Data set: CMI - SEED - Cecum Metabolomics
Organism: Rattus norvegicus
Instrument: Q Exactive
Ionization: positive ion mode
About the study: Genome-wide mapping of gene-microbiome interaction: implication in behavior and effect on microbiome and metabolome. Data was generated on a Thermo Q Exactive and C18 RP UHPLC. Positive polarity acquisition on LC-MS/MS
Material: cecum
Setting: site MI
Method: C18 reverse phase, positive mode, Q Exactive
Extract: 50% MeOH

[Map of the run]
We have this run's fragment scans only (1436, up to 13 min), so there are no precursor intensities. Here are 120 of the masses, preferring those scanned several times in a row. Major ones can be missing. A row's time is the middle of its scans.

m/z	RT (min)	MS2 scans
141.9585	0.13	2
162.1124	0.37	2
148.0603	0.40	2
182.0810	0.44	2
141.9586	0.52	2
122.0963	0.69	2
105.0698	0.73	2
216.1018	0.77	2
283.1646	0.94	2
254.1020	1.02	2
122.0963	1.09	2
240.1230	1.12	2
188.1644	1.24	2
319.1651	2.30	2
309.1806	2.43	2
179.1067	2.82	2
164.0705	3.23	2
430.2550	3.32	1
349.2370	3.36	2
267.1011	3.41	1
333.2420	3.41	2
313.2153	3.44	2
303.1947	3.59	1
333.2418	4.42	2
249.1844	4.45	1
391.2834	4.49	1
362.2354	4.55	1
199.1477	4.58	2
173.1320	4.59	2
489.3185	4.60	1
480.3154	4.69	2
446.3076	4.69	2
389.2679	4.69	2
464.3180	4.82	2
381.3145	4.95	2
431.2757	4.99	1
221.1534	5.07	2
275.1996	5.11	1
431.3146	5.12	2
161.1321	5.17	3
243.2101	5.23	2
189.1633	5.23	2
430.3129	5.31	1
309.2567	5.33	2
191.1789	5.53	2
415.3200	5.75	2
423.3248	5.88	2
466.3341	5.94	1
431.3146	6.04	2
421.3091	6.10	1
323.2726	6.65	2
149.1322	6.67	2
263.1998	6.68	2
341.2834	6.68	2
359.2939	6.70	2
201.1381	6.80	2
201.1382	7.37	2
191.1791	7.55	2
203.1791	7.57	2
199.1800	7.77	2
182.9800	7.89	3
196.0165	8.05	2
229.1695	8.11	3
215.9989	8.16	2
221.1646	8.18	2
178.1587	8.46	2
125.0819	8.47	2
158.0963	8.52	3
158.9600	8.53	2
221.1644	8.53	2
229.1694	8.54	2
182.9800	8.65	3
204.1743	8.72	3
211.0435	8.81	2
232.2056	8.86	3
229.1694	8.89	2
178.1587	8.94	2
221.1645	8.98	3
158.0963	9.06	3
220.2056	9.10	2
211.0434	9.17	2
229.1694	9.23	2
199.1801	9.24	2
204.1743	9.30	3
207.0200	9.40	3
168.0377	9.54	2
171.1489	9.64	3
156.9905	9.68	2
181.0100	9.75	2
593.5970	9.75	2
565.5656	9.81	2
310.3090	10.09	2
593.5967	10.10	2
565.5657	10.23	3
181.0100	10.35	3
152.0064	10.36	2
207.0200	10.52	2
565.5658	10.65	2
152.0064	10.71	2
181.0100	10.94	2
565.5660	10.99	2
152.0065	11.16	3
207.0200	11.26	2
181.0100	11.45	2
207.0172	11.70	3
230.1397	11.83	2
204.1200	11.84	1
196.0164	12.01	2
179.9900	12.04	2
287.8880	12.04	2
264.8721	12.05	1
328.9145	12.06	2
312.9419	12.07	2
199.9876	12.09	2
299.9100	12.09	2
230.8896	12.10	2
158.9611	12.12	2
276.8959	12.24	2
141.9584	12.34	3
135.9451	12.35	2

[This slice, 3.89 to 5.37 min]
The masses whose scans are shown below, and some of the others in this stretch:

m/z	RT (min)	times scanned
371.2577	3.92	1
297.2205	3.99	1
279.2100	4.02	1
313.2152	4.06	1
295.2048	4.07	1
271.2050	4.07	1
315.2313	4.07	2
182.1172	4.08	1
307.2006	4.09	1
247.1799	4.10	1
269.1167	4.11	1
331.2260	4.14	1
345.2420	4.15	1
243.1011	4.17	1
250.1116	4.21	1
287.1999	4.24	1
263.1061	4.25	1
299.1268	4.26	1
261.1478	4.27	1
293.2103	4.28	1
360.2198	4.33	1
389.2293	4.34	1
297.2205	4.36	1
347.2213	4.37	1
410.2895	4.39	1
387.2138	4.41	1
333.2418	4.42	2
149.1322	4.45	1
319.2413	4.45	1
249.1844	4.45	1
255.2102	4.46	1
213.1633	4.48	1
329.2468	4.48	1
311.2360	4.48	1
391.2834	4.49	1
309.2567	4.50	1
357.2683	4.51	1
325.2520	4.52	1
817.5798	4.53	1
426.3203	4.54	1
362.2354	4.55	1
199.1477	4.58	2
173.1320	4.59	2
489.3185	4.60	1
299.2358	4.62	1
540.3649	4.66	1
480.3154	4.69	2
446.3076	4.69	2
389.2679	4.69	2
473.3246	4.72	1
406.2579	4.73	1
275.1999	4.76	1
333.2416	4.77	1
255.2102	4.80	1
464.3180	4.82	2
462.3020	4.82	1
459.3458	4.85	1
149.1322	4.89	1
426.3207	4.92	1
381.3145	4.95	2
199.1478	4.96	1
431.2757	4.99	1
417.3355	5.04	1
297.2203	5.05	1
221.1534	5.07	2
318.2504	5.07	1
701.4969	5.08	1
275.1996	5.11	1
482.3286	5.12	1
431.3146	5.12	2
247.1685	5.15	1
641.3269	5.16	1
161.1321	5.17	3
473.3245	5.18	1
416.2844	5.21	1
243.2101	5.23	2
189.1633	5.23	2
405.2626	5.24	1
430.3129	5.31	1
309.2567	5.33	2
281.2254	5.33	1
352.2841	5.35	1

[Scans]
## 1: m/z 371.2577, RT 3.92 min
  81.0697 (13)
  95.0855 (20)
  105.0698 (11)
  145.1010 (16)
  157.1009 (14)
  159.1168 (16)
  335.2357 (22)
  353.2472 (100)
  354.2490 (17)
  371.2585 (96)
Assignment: The ion is C24H35O3+. Estimated probability 1.00. Likely class: Steroids and steroid derivatives.
Fragment ions:
81.0697 = C6H9+
95.0855 = C7H11+
105.0698 = C8H9+
145.1010 = C11H13+
157.1009 = C12H13+
159.1168 = C12H15+
335.2357 = C24H31O+
353.2472 = C24H33O2+
371.2585 = C24H35O3+ precursor

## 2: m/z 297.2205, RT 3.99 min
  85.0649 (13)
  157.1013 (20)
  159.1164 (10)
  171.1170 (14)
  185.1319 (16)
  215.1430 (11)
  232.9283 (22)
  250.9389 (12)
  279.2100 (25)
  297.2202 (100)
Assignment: The ion is C21H29O+. Estimated probability 0.96. Likely class: Steroids and steroid derivatives.
Fragment ions:
85.0649 = C5H9O+
157.1013 = C12H13+
159.1164 = C12H15+
171.1170 = C13H15+
185.1319 = C14H17+
215.1430 = C15H19O+
279.2100 = C21H27+
297.2202 = C21H29O+ precursor
Chance of each structure:
7-Dehydropregnenolone, CC(=O)C1CCC2C3=CC=C4CC(O)CCC4(C)C3CCC12C as [M+H-H2O]+ 26%
CC(=O)C1CCC2C3=CC=C4C=CCCC4(C)C3CCC12C as [M+H]+ 18%
other 56%

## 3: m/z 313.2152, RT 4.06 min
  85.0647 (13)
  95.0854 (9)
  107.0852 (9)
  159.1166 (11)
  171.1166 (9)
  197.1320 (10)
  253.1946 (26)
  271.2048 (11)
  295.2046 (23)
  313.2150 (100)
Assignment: The ion is C21H29O2+. Estimated probability 1.00.
Fragment ions:
85.0647 = C5H9O+
95.0854 = C7H11+
107.0852 = C8H11+
159.1166 = C12H15+
171.1166 = C13H15+
197.1320 = C15H17+
253.1946 = C19H25+
271.2048 = C19H27O+
295.2046 = C21H27O+
313.2150 = C21H29O2+ precursor
Chance of each structure:
dydrogesterone, CC(=O)C1CCC2C3C=CC4=CC(=O)CCC4(C)C3CCC12C as [M+H]+ 10%
11alpha,12alpha-Epoxy-5beta-pregnane-3,20-dione, CC(=O)C1CCC2C3CCC4CC(=O)CCC4(C)C3C3OC3C12C as [M+H-H2O]+ 7%
CC(=O)C1CCC2C3=CCC4CC(=O)CCC4(C)C3CC(O)C12C as [M+H-H2O]+ (in silico) 3%
other 80%

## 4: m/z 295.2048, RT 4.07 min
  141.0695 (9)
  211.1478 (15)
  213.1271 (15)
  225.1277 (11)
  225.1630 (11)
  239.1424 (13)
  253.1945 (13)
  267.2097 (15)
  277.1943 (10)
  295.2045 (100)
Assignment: The ion is C21H27O+. Estimated probability 0.92.
Fragment ions:
141.0695 = C11H9+
211.1478 = C16H19+
213.1271 = C15H17O+
225.1277 = C16H17O+
225.1630 = C17H21+
239.1424 = C17H19O+
253.1945 = C19H25+
267.2097 = C20H27+
277.1943 = C21H25+
295.2045 = C21H27O+ precursor

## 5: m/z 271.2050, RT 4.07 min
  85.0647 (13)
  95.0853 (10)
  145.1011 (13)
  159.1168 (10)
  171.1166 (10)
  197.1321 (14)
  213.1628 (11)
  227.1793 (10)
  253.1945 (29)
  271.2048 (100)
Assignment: The ion is C19H27O+. Estimated probability 1.00. Likely class: Steroids and steroid derivatives.
Fragment ions:
85.0647 = C5H9O+
95.0853 = C7H11+
145.1011 = C11H13+
159.1168 = C12H15+
171.1166 = C13H15+
197.1321 = C15H17+
213.1628 = C16H21+
227.1793 = C17H23+
253.1945 = C19H25+
271.2048 = C19H27O+ precursor

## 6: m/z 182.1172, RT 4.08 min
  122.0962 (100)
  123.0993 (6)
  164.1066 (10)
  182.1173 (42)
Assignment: The ion is C10H16NO2+. Estimated probability 1.00.
Fragment ions:
122.0962 = C8H12N+
164.1066 = C10H14NO+
182.1173 = C10H16NO2+ precursor

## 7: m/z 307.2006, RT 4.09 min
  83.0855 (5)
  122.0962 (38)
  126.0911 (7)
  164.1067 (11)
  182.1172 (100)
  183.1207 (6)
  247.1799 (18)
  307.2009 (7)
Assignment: Ion formula probably C17H27N2O3+. Estimated probability 0.51.
Fragment ions:
83.0855 = C6H11+
122.0962 = C8H12N+
126.0911 = C7H12NO+
164.1067 = C10H14NO+
182.1172 = C10H16NO2+
247.1799 = C15H23N2O+
307.2009 = C17H27N2O3+ precursor

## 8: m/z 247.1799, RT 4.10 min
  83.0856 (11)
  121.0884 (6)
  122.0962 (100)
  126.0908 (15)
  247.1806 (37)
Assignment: The ion is C15H23N2O+. Estimated probability 0.98.
Fragment ions:
83.0856 = C6H11+
122.0962 = C8H12N+
126.0908 = C7H12NO+
247.1806 = C15H23N2O+ precursor

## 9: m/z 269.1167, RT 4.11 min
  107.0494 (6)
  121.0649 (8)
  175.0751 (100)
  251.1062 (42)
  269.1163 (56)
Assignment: The ion is C17H17O3+. Estimated probability 1.00.
Fragment ions:
107.0494 = C7H7O+
121.0649 = C8H9O+
175.0751 = C11H11O2+
251.1062 = C17H15O2+
269.1163 = C17H17O3+ precursor

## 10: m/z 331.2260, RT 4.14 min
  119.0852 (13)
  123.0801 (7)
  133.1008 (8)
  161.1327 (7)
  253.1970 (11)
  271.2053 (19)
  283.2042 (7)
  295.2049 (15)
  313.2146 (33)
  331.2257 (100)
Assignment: The ion is C21H31O3+. Estimated probability 1.00.
Fragment ions:
119.0852 = C9H11+
123.0801 = C8H11O+
133.1008 = C10H13+
161.1327 = C12H17+
271.2053 = C19H27O+
283.2042 = C20H27O+
295.2049 = C21H27O+
313.2146 = C21H29O2+
331.2257 = C21H31O3+ precursor

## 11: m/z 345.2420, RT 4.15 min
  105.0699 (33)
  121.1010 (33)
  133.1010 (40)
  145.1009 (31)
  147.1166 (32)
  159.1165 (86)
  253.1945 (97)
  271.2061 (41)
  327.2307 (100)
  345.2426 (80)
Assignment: Level 3: related to the [M+H-H2O]+ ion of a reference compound, CC1(C(=O)O)CCCC2(C)C1CCC13CC(CCC21)C1(CO)OC31, with +C2H4 (+28.0313 Da). Ion formula C22H33O3+. Treat the relationship as a lead only.
Fragment ions:
105.0699 = C8H9+
121.1010 = C9H13+
133.1010 = C10H13+
145.1009 = C11H13+
147.1166 = C11H15+
159.1165 = C12H15+
253.1945 = C19H25+
271.2061 = C19H27O+
327.2307 = C22H31O2+
345.2426 = C22H33O3+ precursor

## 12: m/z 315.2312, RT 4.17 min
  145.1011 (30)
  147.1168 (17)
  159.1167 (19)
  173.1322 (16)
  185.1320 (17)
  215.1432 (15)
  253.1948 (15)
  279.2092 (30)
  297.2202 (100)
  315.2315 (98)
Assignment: The ion is C21H31O2+. Estimated probability 1.00. Likely class: Steroids and steroid derivatives.
Fragment ions:
145.1011 = C11H13+
147.1168 = C11H15+
159.1167 = C12H15+
173.1322 = C13H17+
185.1320 = C14H17+
215.1432 = C15H19O+
253.1948 = C19H25+
279.2092 = C21H27+
297.2202 = C21H29O+
315.2315 = C21H31O2+ precursor
Chance of each structure for C21H30O2 [M+H]+:
CC(=O)C1CCC2=C3CC=C4CC(O)CCC4(C)C3CCC21C 24%
other 76%

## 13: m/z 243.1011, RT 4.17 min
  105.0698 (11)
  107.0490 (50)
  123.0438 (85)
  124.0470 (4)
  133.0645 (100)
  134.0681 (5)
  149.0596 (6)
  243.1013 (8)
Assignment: [M+H]+ of Equol (C15H14O3); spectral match. c1(C2COc3cc(O)ccc3C2)ccc(O)cc1. Class: Phenylpropanoids and polyketides / Isoflavonoids.
Fragment ions:
105.0698 = C8H9+
107.0490 = C7H7O+ hydroxybenzyl
123.0438 = C7H7O2+
133.0645 = C9H9O+
149.0596 = C9H9O2+
243.1013 = C15H15O3+ precursor

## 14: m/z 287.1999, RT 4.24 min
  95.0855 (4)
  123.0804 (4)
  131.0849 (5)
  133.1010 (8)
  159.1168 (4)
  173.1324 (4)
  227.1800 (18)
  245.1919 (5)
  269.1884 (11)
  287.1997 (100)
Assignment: The ion is C19H27O2+. Estimated probability 1.00. Likely class: Steroids and steroid derivatives.
Fragment ions:
95.0855 = C7H11+
123.0804 = C8H11O+
131.0849 = C10H11+
133.1010 = C10H13+
159.1168 = C12H15+
173.1324 = C13H17+
227.1800 = C17H23+
287.1997 = C19H27O2+ precursor

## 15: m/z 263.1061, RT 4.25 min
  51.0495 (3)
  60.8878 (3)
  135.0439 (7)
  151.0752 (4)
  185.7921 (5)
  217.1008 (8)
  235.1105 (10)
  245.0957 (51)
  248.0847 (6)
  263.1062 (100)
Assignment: The ion is C18H15O2+. Estimated probability 0.99.
Fragment ions:
135.0439 = C8H7O2+
217.1008 = C17H13+
235.1105 = C17H15O+
245.0957 = C18H13O+
263.1062 = C18H15O2+ precursor

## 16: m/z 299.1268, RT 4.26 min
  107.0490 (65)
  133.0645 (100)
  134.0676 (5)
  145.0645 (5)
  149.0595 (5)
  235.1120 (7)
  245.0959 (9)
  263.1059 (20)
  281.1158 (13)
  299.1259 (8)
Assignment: Neutral formula C18H18O4 ([M+H]+); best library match Enterolactone, SMILES C1OC(=O)C(Cc2cccc(O)c2)C1Cc1cccc(O)c1. Compound class: Furanoid lignans.
Fragment ions:
107.0490 = C7H7O+
133.0645 = C9H9O+
145.0645 = C10H9O+
149.0595 = C9H9O2+
235.1120 = C17H15O+
245.0959 = C18H13O+
263.1059 = C18H15O2+
281.1158 = C18H17O3+
299.1259 = C18H19O4+ precursor

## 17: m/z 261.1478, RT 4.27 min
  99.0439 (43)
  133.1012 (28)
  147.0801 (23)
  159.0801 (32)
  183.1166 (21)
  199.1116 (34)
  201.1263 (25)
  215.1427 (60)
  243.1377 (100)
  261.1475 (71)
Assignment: C16H21O3+; most likely C16H20O3 as [M+H]+. No structure assigned. Estimated probability 0.81.
Fragment ions:
99.0439 = C5H7O2+
133.1012 = C10H13+
147.0801 = C10H11O+
159.0801 = C11H11O+
183.1166 = C14H15+
199.1116 = C14H15O+
201.1263 = C14H17O+
215.1427 = C15H19O+
243.1377 = C16H19O2+
261.1475 = C16H21O3+ precursor
Chance of each structure:
CC(O)C=CC1C=CC(=O)C1=CCCCCCC(=O)O as [M+H-H2O]+ 7%
CC=CCC1C=CC(=O)C1=CCC1CCCC(=O)O1 as [M+H]+ 5%
other 88%

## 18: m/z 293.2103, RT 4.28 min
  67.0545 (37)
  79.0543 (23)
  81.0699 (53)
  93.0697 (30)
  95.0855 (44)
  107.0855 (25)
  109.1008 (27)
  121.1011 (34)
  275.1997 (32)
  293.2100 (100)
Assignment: The ion is C18H29O3+. Estimated probability 1.00. Likely class: Fatty Acyls.
Fragment ions:
67.0545 = C5H7+
79.0543 = C6H7+
81.0699 = C6H9+
93.0697 = C7H9+
95.0855 = C7H11+
107.0855 = C8H11+
109.1008 = C8H13+
121.1011 = C9H13+
275.1997 = C18H27O2+
293.2100 = C18H29O3+ precursor

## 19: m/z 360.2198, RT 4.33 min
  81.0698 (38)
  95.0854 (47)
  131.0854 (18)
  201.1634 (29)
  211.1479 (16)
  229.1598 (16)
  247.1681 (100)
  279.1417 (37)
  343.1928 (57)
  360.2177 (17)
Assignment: Ion formula probably C18H34NO4S+. Estimated probability 0.76.
Fragment ions:
81.0698 = C6H9+
95.0854 = C7H11+
131.0854 = C10H11+
201.1634 = C15H21+
211.1479 = C16H19+
247.1681 = C16H23O2+
279.1417 = C16H23O2S+
343.1928 = C18H31O4S+
360.2177 = C18H34NO4S+ precursor

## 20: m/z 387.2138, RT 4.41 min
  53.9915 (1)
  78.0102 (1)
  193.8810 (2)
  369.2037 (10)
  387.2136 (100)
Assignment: The ion is C21H32NaO5+. Estimated probability 0.92.
Fragment ions:
369.2037 = C21H30NaO4+
387.2136 = C21H32NaO5+ precursor

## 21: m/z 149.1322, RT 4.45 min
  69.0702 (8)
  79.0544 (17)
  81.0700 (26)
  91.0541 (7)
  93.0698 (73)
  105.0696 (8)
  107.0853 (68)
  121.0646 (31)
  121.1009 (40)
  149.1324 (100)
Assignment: The ion is C11H17+. Estimated probability 1.00.
Fragment ions:
69.0702 = C5H9+
79.0544 = C6H7+
81.0700 = C6H9+
91.0541 = C7H7+
93.0698 = C7H9+
105.0696 = C8H9+
107.0853 = C8H11+
121.1009 = C9H13+
149.1324 = C11H17+ precursor

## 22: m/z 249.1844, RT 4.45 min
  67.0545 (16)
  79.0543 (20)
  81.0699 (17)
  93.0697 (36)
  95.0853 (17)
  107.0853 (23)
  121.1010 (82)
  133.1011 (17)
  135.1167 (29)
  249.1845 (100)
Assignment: The ion is C16H25O2+. Estimated probability 1.00.
Fragment ions:
67.0545 = C5H7+
79.0543 = C6H7+
81.0699 = C6H9+
93.0697 = C7H9+
95.0853 = C7H11+
107.0853 = C8H11+
121.1010 = C9H13+
133.1011 = C10H13+
135.1167 = C10H15+
249.1845 = C16H25O2+ precursor

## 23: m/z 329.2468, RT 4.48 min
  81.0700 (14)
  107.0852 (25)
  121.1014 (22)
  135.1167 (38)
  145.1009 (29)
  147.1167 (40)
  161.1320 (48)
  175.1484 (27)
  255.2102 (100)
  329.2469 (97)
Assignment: The ion is C22H33O2+. Estimated probability 1.00. Likely class: Steroids and steroid derivatives.
Fragment ions:
81.0700 = C6H9+
107.0852 = C8H11+
121.1014 = C9H13+
135.1167 = C10H15+
145.1009 = C11H13+
147.1167 = C11H15+
161.1320 = C12H17+
175.1484 = C13H19+
255.2102 = C19H27+
329.2469 = C22H33O2+ precursor

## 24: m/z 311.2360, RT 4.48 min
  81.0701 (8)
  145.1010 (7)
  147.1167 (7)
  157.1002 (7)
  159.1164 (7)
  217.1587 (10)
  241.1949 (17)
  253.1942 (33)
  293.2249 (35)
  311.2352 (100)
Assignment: The ion is C22H31O+. Estimated probability 0.99.
Fragment ions:
81.0701 = C6H9+
145.1010 = C11H13+
147.1167 = C11H15+
157.1002 = C12H13+
159.1164 = C12H15+
217.1587 = C15H21O+
241.1949 = C18H25+
253.1942 = C19H25+
293.2249 = C22H29+
311.2352 = C22H31O+ precursor

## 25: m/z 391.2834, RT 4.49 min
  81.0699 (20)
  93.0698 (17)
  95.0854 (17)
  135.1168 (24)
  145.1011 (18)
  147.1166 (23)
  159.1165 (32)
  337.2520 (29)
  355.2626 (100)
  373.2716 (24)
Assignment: C24H39O4+; most likely C24H38O4 as [M+H]+. No structure assigned. Estimated probability 0.80. Likely class: Steroids and steroid derivatives.
Fragment ions:
81.0699 = C6H9+
93.0698 = C7H9+
95.0854 = C7H11+
135.1168 = C10H15+
145.1011 = C11H13+
147.1166 = C11H15+
159.1165 = C12H15+
337.2520 = C24H33O+
355.2626 = C24H35O2+
Chance of each structure for C24H38O4 [M+H]+:
CC(CCC(=O)O)C1CCC2C3CC(=O)C4CC(O)CCC4(C)C3CCC12C 9%
3beta,7beta-Dihydroxychol-5-en-24-oic Acid, CC(CCC(=O)O)C1CCC2C3C(O)C=C4CC(O)CCC4(C)C3CCC12C 5%
other 86%

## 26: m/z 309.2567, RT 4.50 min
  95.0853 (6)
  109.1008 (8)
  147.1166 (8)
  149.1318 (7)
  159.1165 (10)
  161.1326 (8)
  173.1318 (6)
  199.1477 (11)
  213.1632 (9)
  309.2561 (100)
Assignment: The ion is C23H33+. May be an in-source fragment. Estimated probability 0.92.
Fragment ions:
95.0853 = C7H11+
109.1008 = C8H13+
147.1166 = C11H15+
149.1318 = C11H17+
159.1165 = C12H15+
161.1326 = C12H17+
173.1318 = C13H17+
199.1477 = C15H19+
213.1632 = C16H21+
309.2561 = C23H33+ precursor

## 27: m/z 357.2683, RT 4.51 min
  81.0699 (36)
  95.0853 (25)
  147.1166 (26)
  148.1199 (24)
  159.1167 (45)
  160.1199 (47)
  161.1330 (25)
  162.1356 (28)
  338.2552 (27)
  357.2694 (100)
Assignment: Low-mass fragments fit 147.1166 C11H15+, 95.0853 C7H11+, 81.0699 C6H9+. Formula: undetermined. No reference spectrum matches.

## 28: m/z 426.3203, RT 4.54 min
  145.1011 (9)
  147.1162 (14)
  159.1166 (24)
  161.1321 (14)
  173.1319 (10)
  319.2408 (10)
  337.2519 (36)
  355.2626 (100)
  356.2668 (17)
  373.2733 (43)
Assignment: Formula C24H40O5, ion [M+NH4]+. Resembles cholic acid (CC(CCC(=O)O)C1CCC2C3C(O)CC4CC(O)CCC4(C)C3CC(O)C12C) but not peak for peak; possibly an isomer. Belongs to Steroids and steroid derivatives.
Fragment ions:
145.1011 = C11H13+
147.1162 = C11H15+
159.1166 = C12H15+
161.1321 = C12H17+
173.1319 = C13H17+
337.2519 = C24H33O+
355.2626 = C24H35O2+
373.2733 = C24H37O3+

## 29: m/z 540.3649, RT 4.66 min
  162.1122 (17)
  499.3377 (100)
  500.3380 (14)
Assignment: Ion formula probably C26H55NO8P+. Estimated probability 0.66.
Fragment ions:
162.1122 = C7H16NO3+
499.3377 = C24H52O8P+

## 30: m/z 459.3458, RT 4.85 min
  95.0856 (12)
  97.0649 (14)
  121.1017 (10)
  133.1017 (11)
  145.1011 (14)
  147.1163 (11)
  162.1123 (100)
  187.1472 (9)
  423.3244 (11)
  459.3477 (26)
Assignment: Ion formula probably C29H47O4+.

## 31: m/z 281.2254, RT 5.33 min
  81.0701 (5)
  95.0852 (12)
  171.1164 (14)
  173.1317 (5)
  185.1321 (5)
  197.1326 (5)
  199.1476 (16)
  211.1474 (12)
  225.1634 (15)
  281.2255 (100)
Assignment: C21H29+; most likely C21H32O2 as [M+H-2H2O]+. No structure assigned. A better scan would help confirm this. Estimated probability 0.71.
Fragment ions:
81.0701 = C6H9+
95.0852 = C7H11+
171.1164 = C13H15+
173.1317 = C13H17+
185.1321 = C14H17+
197.1326 = C15H17+
199.1476 = C15H19+
211.1474 = C16H19+
225.1634 = C17H21+
281.2255 = C21H29+ precursor

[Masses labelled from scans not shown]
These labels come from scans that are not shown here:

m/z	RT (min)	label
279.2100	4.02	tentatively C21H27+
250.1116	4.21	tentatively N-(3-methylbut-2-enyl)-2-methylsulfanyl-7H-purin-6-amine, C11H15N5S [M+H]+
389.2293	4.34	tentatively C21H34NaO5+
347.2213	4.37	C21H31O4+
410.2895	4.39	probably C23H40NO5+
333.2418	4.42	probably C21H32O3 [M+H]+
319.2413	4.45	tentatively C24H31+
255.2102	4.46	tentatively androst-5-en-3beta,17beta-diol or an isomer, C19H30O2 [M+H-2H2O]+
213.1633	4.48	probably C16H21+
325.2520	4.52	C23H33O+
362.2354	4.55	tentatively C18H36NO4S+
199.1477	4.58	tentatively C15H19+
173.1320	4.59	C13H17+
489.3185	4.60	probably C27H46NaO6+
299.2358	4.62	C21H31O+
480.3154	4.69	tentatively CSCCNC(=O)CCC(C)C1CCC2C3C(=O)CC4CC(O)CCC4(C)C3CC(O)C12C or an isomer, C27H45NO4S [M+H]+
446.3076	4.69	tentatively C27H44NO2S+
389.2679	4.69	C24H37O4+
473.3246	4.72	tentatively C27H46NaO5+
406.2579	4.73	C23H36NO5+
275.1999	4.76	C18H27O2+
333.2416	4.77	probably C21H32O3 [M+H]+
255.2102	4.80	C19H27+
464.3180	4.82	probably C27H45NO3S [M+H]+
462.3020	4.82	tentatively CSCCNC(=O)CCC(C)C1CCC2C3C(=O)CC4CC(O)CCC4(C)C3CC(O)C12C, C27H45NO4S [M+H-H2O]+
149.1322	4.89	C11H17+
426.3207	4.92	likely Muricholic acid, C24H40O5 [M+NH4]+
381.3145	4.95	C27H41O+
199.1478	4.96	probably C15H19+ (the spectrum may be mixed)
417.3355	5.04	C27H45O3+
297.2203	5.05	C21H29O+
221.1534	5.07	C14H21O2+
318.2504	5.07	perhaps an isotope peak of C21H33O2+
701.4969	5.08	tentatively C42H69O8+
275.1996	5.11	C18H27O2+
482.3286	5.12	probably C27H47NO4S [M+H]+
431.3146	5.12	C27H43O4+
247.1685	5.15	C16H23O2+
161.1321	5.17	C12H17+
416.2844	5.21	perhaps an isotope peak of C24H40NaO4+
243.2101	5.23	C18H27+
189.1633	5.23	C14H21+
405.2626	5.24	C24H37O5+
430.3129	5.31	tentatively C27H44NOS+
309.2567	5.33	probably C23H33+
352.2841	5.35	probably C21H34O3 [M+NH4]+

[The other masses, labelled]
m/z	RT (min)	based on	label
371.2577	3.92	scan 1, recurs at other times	C24H35O3+ (perhaps background, or a peak's tail)
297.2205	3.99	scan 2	C21H29O+
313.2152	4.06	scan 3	C21H29O2+
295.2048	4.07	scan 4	C21H27O+
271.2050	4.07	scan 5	C19H27O+
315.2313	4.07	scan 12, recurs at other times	C21H31O2+ (perhaps background, or a peak's tail)
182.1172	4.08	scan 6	C10H16NO2+
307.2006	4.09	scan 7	tentatively C17H27N2O3+
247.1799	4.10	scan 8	C15H23N2O+
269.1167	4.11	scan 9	C17H17O3+
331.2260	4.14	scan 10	C21H31O3+
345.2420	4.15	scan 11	C22H33O3+
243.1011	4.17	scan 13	putatively Equol, C15H14O3 [M+H]+
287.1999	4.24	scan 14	C19H27O2+
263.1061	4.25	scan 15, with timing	probably [M+H-2H2O]+ of the molecule that gives 299.1268 (putatively Enterolactone)
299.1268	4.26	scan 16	putatively Enterolactone, C18H18O4 [M+H]+
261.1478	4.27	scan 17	probably C16H20O3 [M+H]+
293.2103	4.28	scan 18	C18H29O3+
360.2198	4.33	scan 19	tentatively C18H34NO4S+
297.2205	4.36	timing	probably [M+H-2H2O]+ of the molecule that gives 333.2418 (C21H32O3)
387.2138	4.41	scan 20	C21H32NaO5+
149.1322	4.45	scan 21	C11H17+
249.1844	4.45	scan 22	C16H25O2+
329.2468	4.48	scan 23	C22H33O2+
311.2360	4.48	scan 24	C22H31O+
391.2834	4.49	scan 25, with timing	probably [M+H-H2O]+ of the molecule that gives 426.3203 (tentatively cholic acid or an isomer)
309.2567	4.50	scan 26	probably C23H33+
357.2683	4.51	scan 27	not assigned
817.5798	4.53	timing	probably [2M+H]+ of the molecule that gives 426.3203 (tentatively cholic acid or an isomer)
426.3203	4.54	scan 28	tentatively cholic acid or an isomer, C24H40O5 [M+NH4]+
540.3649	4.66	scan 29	tentatively C26H55NO8P+
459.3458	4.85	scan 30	tentatively C29H47O4+
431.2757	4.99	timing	probably [M+Na]+ of the molecule that gives 426.3207 (likely Muricholic acid)
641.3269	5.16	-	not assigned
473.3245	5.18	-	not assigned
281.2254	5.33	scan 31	probably C21H32O2 [M+H-2H2O]+

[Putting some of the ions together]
- At 4.26 min, 2 masses probably come from one molecule, putatively Enterolactone (C18H18O4): 299.1268 [M+H]+ and 263.1061 [M+H-2H2O]+.
- At 4.42 min, 2 masses probably come from one molecule, C21H32O3: 333.2418 [M+H]+ and 297.2205 [M+H-2H2O]+.
- At 4.54 min, 3 masses probably come from one molecule, tentatively cholic acid or an isomer (C24H40O5): 426.3203 [M+NH4]+, 391.2834 [M+H-H2O]+ and 817.5798 [2M+H]+.
- At 4.92 min, 2 masses probably come from one molecule, likely Muricholic acid (C24H40O5): 426.3207 [M+NH4]+ and 431.2757 [M+Na]+.